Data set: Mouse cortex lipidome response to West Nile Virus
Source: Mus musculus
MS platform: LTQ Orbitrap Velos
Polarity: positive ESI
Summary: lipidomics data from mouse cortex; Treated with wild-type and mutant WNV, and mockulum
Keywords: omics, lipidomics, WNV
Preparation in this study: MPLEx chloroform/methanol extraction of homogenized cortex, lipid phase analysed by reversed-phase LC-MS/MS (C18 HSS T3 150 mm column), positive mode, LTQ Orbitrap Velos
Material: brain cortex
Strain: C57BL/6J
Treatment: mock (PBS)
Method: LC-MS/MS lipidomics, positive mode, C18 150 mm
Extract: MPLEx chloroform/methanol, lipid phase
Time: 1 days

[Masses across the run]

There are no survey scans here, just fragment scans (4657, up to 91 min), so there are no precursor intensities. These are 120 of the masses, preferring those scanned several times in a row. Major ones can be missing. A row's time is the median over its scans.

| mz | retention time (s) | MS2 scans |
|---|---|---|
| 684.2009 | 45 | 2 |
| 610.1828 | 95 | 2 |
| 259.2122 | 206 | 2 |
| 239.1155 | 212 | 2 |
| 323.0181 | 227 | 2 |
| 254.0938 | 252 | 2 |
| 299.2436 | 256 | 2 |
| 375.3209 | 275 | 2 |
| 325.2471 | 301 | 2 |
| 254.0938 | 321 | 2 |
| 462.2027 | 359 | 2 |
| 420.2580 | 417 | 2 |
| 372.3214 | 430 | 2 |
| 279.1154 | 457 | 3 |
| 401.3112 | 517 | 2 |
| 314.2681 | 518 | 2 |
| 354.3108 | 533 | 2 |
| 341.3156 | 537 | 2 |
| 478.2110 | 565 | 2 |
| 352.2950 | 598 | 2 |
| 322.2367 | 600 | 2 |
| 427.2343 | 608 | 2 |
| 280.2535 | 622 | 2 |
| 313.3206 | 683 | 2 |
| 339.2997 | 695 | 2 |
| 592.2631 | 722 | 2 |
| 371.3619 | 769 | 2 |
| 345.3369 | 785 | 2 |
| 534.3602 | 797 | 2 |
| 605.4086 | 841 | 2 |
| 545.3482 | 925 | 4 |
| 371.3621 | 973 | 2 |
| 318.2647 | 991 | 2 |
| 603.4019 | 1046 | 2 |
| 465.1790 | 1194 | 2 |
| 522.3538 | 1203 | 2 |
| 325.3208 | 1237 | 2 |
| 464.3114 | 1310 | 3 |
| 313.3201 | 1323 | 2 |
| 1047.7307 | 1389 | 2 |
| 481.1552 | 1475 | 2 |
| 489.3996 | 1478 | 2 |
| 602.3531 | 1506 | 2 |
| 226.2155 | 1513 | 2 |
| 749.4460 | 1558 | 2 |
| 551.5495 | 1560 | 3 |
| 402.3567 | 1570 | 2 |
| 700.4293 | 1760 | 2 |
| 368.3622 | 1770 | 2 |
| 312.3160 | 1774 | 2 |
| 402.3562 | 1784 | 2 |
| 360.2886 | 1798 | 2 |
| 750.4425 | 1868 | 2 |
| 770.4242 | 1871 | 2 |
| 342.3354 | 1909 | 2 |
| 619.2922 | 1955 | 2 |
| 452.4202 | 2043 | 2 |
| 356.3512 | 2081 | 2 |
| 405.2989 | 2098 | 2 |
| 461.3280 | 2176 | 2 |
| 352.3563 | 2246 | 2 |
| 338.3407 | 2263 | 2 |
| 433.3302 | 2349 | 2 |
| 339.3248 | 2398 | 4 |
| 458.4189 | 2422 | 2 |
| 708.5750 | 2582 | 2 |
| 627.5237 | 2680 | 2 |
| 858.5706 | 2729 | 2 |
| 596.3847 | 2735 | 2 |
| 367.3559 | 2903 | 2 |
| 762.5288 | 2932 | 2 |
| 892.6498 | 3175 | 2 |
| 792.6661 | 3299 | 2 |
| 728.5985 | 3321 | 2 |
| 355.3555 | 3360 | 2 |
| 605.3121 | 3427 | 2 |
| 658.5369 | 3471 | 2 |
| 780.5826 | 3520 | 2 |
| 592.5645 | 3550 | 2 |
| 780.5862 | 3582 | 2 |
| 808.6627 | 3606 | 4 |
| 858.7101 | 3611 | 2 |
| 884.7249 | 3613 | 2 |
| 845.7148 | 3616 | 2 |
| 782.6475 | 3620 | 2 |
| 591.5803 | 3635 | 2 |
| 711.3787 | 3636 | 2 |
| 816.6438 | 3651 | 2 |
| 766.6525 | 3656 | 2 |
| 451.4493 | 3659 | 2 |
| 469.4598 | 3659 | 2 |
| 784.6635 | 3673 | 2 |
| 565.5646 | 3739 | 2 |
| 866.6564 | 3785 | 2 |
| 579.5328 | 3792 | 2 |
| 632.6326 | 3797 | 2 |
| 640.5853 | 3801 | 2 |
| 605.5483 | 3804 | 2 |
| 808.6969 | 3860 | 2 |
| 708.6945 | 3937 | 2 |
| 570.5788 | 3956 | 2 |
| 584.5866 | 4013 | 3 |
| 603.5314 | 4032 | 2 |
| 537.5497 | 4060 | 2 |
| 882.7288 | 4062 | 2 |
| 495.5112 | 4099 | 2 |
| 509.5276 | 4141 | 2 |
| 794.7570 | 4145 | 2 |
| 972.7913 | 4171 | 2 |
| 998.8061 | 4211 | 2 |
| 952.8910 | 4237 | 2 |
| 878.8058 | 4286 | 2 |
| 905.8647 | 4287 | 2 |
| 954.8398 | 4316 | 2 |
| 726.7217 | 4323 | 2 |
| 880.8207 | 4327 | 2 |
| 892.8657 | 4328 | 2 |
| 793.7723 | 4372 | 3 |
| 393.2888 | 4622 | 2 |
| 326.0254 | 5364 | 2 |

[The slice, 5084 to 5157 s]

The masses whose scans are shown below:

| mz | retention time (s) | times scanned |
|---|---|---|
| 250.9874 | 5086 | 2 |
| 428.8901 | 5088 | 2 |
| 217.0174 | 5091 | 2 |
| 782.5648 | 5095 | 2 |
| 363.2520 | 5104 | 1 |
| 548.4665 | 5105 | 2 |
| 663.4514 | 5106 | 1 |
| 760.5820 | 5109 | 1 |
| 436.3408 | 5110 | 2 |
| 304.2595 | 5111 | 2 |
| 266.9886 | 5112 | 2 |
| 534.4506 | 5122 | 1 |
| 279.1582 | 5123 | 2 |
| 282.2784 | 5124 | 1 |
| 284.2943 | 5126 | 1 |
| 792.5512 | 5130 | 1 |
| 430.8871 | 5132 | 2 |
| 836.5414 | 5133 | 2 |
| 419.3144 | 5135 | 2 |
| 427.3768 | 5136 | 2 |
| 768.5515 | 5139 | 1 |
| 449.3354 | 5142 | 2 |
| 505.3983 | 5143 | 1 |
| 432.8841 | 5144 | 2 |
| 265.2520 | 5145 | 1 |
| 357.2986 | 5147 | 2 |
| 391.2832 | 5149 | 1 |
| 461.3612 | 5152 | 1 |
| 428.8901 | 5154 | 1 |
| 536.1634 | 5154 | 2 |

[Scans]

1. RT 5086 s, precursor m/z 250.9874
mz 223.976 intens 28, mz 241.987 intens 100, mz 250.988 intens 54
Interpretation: Likely inorganic or metal-containing ion.

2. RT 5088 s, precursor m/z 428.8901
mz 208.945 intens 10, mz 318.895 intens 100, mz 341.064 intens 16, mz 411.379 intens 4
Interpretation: Ion formula C9H16Cl6O4P+; adduct and structure open. This scan alone may not settle the call. Much of the strong signal is not assigned to this ion.

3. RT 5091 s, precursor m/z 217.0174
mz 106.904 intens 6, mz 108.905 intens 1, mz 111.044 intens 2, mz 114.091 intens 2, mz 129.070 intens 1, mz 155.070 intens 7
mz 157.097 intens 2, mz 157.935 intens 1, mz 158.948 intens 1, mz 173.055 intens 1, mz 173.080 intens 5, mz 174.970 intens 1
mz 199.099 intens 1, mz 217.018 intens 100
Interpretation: Mass differences fit C3H6 to 174.970. Fragments with one fitting formula: 111.044 C6H7O2+.

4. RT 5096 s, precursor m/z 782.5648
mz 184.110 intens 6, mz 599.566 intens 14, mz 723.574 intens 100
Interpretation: Ion formula C42H82NNaO8P+; adduct and structure open. This scan alone may not settle the call.

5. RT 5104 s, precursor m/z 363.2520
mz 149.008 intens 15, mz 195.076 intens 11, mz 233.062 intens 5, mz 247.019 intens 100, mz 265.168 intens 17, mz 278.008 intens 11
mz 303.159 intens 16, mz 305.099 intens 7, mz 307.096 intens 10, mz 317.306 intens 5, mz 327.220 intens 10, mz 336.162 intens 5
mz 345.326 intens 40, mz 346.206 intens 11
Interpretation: Ion formula probably C22H35O4+. This scan alone may not settle the call. Much of the strong signal is not assigned to this ion.

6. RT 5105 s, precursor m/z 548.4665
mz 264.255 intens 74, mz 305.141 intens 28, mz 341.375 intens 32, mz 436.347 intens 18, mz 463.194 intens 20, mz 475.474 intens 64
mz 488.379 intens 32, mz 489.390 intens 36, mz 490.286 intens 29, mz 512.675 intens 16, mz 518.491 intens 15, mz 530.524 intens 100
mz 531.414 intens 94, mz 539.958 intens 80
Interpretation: Ion formula probably C34H62NO4+. This scan alone may not settle the call.

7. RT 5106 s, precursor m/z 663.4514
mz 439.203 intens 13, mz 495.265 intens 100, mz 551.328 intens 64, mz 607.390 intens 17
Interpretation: [M+H]+ of C42H63O4P, probably Tris(2,4-di-tert-butylphenyl)phosphate, CC(C)(C)c1ccc(OP(=O)(Oc2ccc(C(C)(C)C)cc2C(C)(C)C)Oc2ccc(C(C)(C)C)cc2C(C)(C)C)c(C(C)(C)C)c1. Likely class: Organic phosphoric acids and derivatives.
Peaks:
- 607.390 C38H56O4P+ (loss of C4H8)
- 551.328 C34H48O4P+
- 495.265 C30H40O4P+
- 439.203 C26H32O4P+
Ranked candidates for C42H63O4P [M+H]+:
- 80% Tris(2,4-di-tert-butylphenyl)phosphate, CC(C)(C)c1ccc(OP(=O)(Oc2ccc(C(C)(C)C)cc2C(C)(C)C)Oc2ccc(C(C)(C)C)cc2C(C)(C)C)c(C(C)(C)C)c1
- 4% tris(3,5-ditert-butylphenyl) phosphate, CC(C)(C)c1cc(OP(=O)(Oc2cc(C(C)(C)C)cc(C(C)(C)C)c2)Oc2cc(C(C)(C)C)cc(C(C)(C)C)c2)cc(C(C)(C)C)c1
- 16% other

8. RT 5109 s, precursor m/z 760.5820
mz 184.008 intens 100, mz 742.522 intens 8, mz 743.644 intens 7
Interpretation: Ion formula C42H83NO8P+; adduct and structure open. This scan alone may not settle the call.

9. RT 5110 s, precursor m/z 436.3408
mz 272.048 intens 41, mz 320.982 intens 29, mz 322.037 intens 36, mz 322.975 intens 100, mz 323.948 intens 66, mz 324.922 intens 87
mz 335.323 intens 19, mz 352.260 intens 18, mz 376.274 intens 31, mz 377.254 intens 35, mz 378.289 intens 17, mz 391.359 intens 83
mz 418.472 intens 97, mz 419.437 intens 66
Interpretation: Ion formula probably C26H46NO4+. Much of the strong signal is not assigned to this ion.

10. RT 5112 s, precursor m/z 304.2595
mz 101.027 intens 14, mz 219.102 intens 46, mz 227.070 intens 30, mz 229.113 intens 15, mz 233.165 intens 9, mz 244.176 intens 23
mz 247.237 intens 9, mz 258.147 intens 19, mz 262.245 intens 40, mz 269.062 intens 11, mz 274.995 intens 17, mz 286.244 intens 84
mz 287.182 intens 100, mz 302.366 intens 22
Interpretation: Ion formula C18H35NNaO+; adduct and structure open. Another ion of the same compound would help confirm this.

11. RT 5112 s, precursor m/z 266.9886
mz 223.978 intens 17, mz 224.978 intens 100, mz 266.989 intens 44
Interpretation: Likely inorganic or metal-containing ion.

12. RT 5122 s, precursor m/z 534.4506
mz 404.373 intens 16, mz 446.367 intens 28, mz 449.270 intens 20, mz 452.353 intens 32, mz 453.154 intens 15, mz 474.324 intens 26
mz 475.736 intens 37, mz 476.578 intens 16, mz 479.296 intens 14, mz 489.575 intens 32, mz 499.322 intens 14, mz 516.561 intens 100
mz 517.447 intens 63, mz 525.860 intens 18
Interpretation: Ion formula probably C33H60NO4+. This scan alone may not settle the call.

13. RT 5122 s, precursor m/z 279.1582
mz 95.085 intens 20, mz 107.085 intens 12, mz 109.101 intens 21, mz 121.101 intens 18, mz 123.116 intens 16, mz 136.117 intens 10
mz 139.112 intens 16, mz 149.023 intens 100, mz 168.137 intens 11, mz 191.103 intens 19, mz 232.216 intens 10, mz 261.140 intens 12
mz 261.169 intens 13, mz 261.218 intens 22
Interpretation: Likely formula C16H22O4 ([M+H]+, ion C16H23O4+).
Peaks:
- 149.023 C8H5O3+
- 139.112 C9H15O+
- 123.116 C9H15+
- 121.101 C9H13+
- 109.101 C8H13+
- 107.085 C8H11+
- 95.085 C7H11+
Ranked candidates for C16H22O4 [M+H]+:
- 9% Dibutyl phthalate, CCCCOC(=O)c1ccccc1C(=O)OCCCC
- 3% Octyl hydrogen phthalate, CCCCCCCCOC(=O)c1ccccc1C(=O)O
- 3% Diisobutyl phthalate, CC(C)COC(=O)c1ccccc1C(=O)OCC(C)C
- 85% other

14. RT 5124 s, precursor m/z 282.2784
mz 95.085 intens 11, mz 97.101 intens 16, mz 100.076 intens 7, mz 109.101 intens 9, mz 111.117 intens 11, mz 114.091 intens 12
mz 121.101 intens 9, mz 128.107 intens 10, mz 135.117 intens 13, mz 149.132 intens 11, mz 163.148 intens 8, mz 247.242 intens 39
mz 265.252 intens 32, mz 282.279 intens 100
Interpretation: Tentatively the lipid FA 18:1 amide (C18H35NO, [M+H]+).
Peaks:
- 282.279 precursor
- 265.252 C18H33O+ (loss of NH3)
- 247.242 C18H31+ (loss of H2O + NH3)
- 149.132 C11H17+
- 135.117 C10H15+
- 128.107 C7H14NO+
- 121.101 C9H13+
- 114.091 C6H12NO+
- 111.117 C8H15+
- 109.101 C8H13+
- 100.076 C5H10NO+
- 97.101 C7H13+
- 95.085 C7H11+

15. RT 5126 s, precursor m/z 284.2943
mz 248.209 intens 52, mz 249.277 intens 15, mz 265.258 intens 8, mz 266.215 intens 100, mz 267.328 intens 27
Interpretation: Ion formula probably C18H38NO+.

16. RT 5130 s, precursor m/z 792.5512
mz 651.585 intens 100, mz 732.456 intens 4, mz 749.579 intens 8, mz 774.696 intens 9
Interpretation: Tentatively the lipid PE 40:6 (C45H78NO8P, [M+H]+).

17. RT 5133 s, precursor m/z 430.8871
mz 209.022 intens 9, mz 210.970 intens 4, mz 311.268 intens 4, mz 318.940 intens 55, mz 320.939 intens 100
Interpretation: Likely inorganic or metal-containing ion. This scan alone may not settle the call.

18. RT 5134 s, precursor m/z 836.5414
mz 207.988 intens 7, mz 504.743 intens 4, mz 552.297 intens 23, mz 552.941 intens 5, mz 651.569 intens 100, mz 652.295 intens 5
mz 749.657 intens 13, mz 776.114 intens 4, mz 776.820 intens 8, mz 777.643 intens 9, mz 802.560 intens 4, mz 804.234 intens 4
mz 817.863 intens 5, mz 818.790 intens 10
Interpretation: Ion formula probably C46H79NO10P+.
Peaks:
- 651.569 C44H75O3+

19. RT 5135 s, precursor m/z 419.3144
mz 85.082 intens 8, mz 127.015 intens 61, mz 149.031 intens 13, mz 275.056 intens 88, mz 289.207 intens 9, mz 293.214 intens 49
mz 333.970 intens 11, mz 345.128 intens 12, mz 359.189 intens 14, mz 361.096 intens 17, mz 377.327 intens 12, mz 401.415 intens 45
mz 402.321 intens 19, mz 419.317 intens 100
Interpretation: Ion formula probably C26H43O4+. This scan alone may not settle the call. Much of the strong signal is not assigned to this ion.

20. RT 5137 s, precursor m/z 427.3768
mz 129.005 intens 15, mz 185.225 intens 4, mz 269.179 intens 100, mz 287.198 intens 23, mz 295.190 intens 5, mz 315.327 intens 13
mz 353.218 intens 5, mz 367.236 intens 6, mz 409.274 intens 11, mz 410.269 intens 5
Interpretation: Ion formula probably C26H51O4+. Much of the strong signal is not assigned to this ion.

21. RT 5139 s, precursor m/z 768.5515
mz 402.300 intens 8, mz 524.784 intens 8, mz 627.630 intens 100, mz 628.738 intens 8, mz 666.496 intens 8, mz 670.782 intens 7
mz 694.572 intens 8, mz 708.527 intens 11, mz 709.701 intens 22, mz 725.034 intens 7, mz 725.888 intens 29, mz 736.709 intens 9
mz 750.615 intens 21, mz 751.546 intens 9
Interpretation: Ion formula probably C43H79NO8P+. This scan alone may not settle the call.

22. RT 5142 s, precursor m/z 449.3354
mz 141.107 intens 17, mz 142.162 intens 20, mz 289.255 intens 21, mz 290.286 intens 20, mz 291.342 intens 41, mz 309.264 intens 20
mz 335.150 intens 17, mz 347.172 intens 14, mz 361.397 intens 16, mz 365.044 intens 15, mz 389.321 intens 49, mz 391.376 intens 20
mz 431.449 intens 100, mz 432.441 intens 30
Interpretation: Ion formula probably C26H45N2O4+. This scan alone may not settle the call.

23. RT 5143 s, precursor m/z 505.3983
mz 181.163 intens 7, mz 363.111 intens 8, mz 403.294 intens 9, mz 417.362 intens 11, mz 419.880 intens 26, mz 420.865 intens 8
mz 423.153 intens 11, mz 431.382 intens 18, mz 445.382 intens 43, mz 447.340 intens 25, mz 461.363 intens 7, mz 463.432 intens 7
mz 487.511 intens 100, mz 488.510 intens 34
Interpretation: Ion formula probably C30H53N2O4+. This scan alone may not settle the call.

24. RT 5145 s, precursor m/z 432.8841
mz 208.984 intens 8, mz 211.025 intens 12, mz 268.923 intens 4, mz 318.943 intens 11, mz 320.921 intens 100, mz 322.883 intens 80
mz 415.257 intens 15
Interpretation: Likely inorganic or metal-containing ion. This scan alone may not settle the call.

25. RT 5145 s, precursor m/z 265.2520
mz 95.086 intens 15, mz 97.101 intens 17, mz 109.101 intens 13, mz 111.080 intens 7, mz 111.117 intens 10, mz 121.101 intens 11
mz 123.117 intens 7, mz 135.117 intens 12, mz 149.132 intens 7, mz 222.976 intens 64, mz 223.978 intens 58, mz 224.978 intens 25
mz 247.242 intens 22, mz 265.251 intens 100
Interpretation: Ion formula C18H33O+; adduct and structure open.

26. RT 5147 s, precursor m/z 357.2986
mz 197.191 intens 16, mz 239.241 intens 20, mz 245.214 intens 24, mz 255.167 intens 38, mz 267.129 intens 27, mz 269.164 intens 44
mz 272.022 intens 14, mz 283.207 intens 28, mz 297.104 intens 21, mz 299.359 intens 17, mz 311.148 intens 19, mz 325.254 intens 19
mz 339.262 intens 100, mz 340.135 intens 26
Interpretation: Ion formula probably C21H41O4+. Much of the strong signal is not assigned to this ion.

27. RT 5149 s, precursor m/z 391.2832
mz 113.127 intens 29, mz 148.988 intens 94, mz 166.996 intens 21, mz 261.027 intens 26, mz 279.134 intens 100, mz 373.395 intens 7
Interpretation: Ion formula probably C24H39O4+. This scan alone may not settle the call. Much of the strong signal is not assigned to this ion.

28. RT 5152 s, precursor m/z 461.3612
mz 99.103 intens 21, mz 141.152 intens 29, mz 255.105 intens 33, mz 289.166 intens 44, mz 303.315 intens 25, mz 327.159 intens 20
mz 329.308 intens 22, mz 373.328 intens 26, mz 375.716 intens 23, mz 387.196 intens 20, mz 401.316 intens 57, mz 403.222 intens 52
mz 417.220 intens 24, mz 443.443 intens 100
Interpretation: Ion formula probably C29H49O4+. Another ion of the same compound would help confirm this. Much of the strong signal is not assigned to this ion.

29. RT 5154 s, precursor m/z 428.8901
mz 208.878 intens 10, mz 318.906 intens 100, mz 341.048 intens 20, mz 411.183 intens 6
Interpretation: Ion formula C9H16Cl6O4P+; adduct and structure open. This scan alone may not settle the call. Much of the strong signal is not assigned to this ion.

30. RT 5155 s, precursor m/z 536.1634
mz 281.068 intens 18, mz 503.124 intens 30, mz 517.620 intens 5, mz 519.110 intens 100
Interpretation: Likely siloxane background ion. This scan alone may not settle the call.

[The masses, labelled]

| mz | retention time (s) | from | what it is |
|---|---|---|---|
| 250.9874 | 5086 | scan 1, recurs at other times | probably an inorganic or metal-containing ion (perhaps background, or a peak's tail) |
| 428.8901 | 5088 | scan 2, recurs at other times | probably C9H16Cl6O4P+ (the spectrum may be mixed) (perhaps background, or a peak's tail) |
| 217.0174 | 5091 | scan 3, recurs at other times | unlabelled (perhaps background, or a peak's tail) |
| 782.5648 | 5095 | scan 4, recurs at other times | probably C42H82NNaO8P+ (perhaps background, or a peak's tail) |
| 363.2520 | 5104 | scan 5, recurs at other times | tentatively C22H35O4+ (the spectrum may be mixed) (perhaps background, or a peak's tail) |
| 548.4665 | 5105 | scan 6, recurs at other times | tentatively C34H62NO4+ (perhaps background, or a peak's tail) |
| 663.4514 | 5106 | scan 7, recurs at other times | likely Tris(2,4-di-tert-butylphenyl)phosphate, C42H63O4P [M+H]+, usually a lab contaminant (perhaps background, or a peak's tail) |
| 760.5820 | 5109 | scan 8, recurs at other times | probably C42H83NO8P+ (perhaps background, or a peak's tail) |
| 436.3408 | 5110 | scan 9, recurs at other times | tentatively C26H46NO4+ (the spectrum may be mixed) (perhaps background, or a peak's tail) |
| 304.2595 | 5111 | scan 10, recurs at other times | probably C18H35NNaO+ (perhaps background, or a peak's tail) |
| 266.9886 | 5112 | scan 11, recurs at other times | probably an inorganic or metal-containing ion (perhaps background, or a peak's tail) |
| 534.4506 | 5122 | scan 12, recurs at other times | tentatively C33H60NO4+ (perhaps background, or a peak's tail) |
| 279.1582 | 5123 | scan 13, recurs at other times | probably C16H22O4 [M+H]+ (perhaps background, or a peak's tail) |
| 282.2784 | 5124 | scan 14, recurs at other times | tentatively FA 18:1 amide, C18H35NO [M+H]+, usually a lab contaminant (perhaps background, or a peak's tail) |
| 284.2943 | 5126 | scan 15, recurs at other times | tentatively C18H38NO+ (perhaps background, or a peak's tail) |
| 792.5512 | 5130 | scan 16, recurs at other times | tentatively PE 40:6, C45H78NO8P [M+H]+ (perhaps background, or a peak's tail) |
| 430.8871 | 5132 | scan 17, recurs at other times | probably an inorganic or metal-containing ion (perhaps background, or a peak's tail) |
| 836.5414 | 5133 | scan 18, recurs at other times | tentatively C46H79NO10P+ (perhaps background, or a peak's tail) |
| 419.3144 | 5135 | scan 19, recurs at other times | tentatively C26H43O4+ (the spectrum may be mixed) (perhaps background, or a peak's tail) |
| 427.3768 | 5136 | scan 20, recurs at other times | tentatively C26H51O4+ (the spectrum may be mixed) (perhaps background, or a peak's tail) |
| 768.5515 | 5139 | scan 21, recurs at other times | tentatively C43H79NO8P+ (perhaps background, or a peak's tail) |
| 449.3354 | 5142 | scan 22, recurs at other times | tentatively C26H45N2O4+ (perhaps background, or a peak's tail) |
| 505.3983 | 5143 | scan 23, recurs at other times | tentatively C30H53N2O4+ (perhaps background, or a peak's tail) |
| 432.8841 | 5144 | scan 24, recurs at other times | probably an inorganic or metal-containing ion (perhaps background, or a peak's tail) |
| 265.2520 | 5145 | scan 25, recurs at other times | probably C18H33O+ (perhaps background, or a peak's tail) |
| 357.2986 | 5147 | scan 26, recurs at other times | tentatively C21H41O4+ (the spectrum may be mixed) (perhaps background, or a peak's tail) |
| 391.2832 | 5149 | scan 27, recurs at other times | tentatively C24H39O4+ (the spectrum may be mixed) (perhaps background, or a peak's tail) |
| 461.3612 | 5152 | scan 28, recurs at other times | tentatively C29H49O4+ (the spectrum may be mixed) (perhaps background, or a peak's tail) |
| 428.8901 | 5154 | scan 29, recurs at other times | probably C9H16Cl6O4P+ (the spectrum may be mixed) (perhaps background, or a peak's tail) |
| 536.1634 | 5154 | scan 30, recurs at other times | probably a siloxane background ion (perhaps background, or a peak's tail) |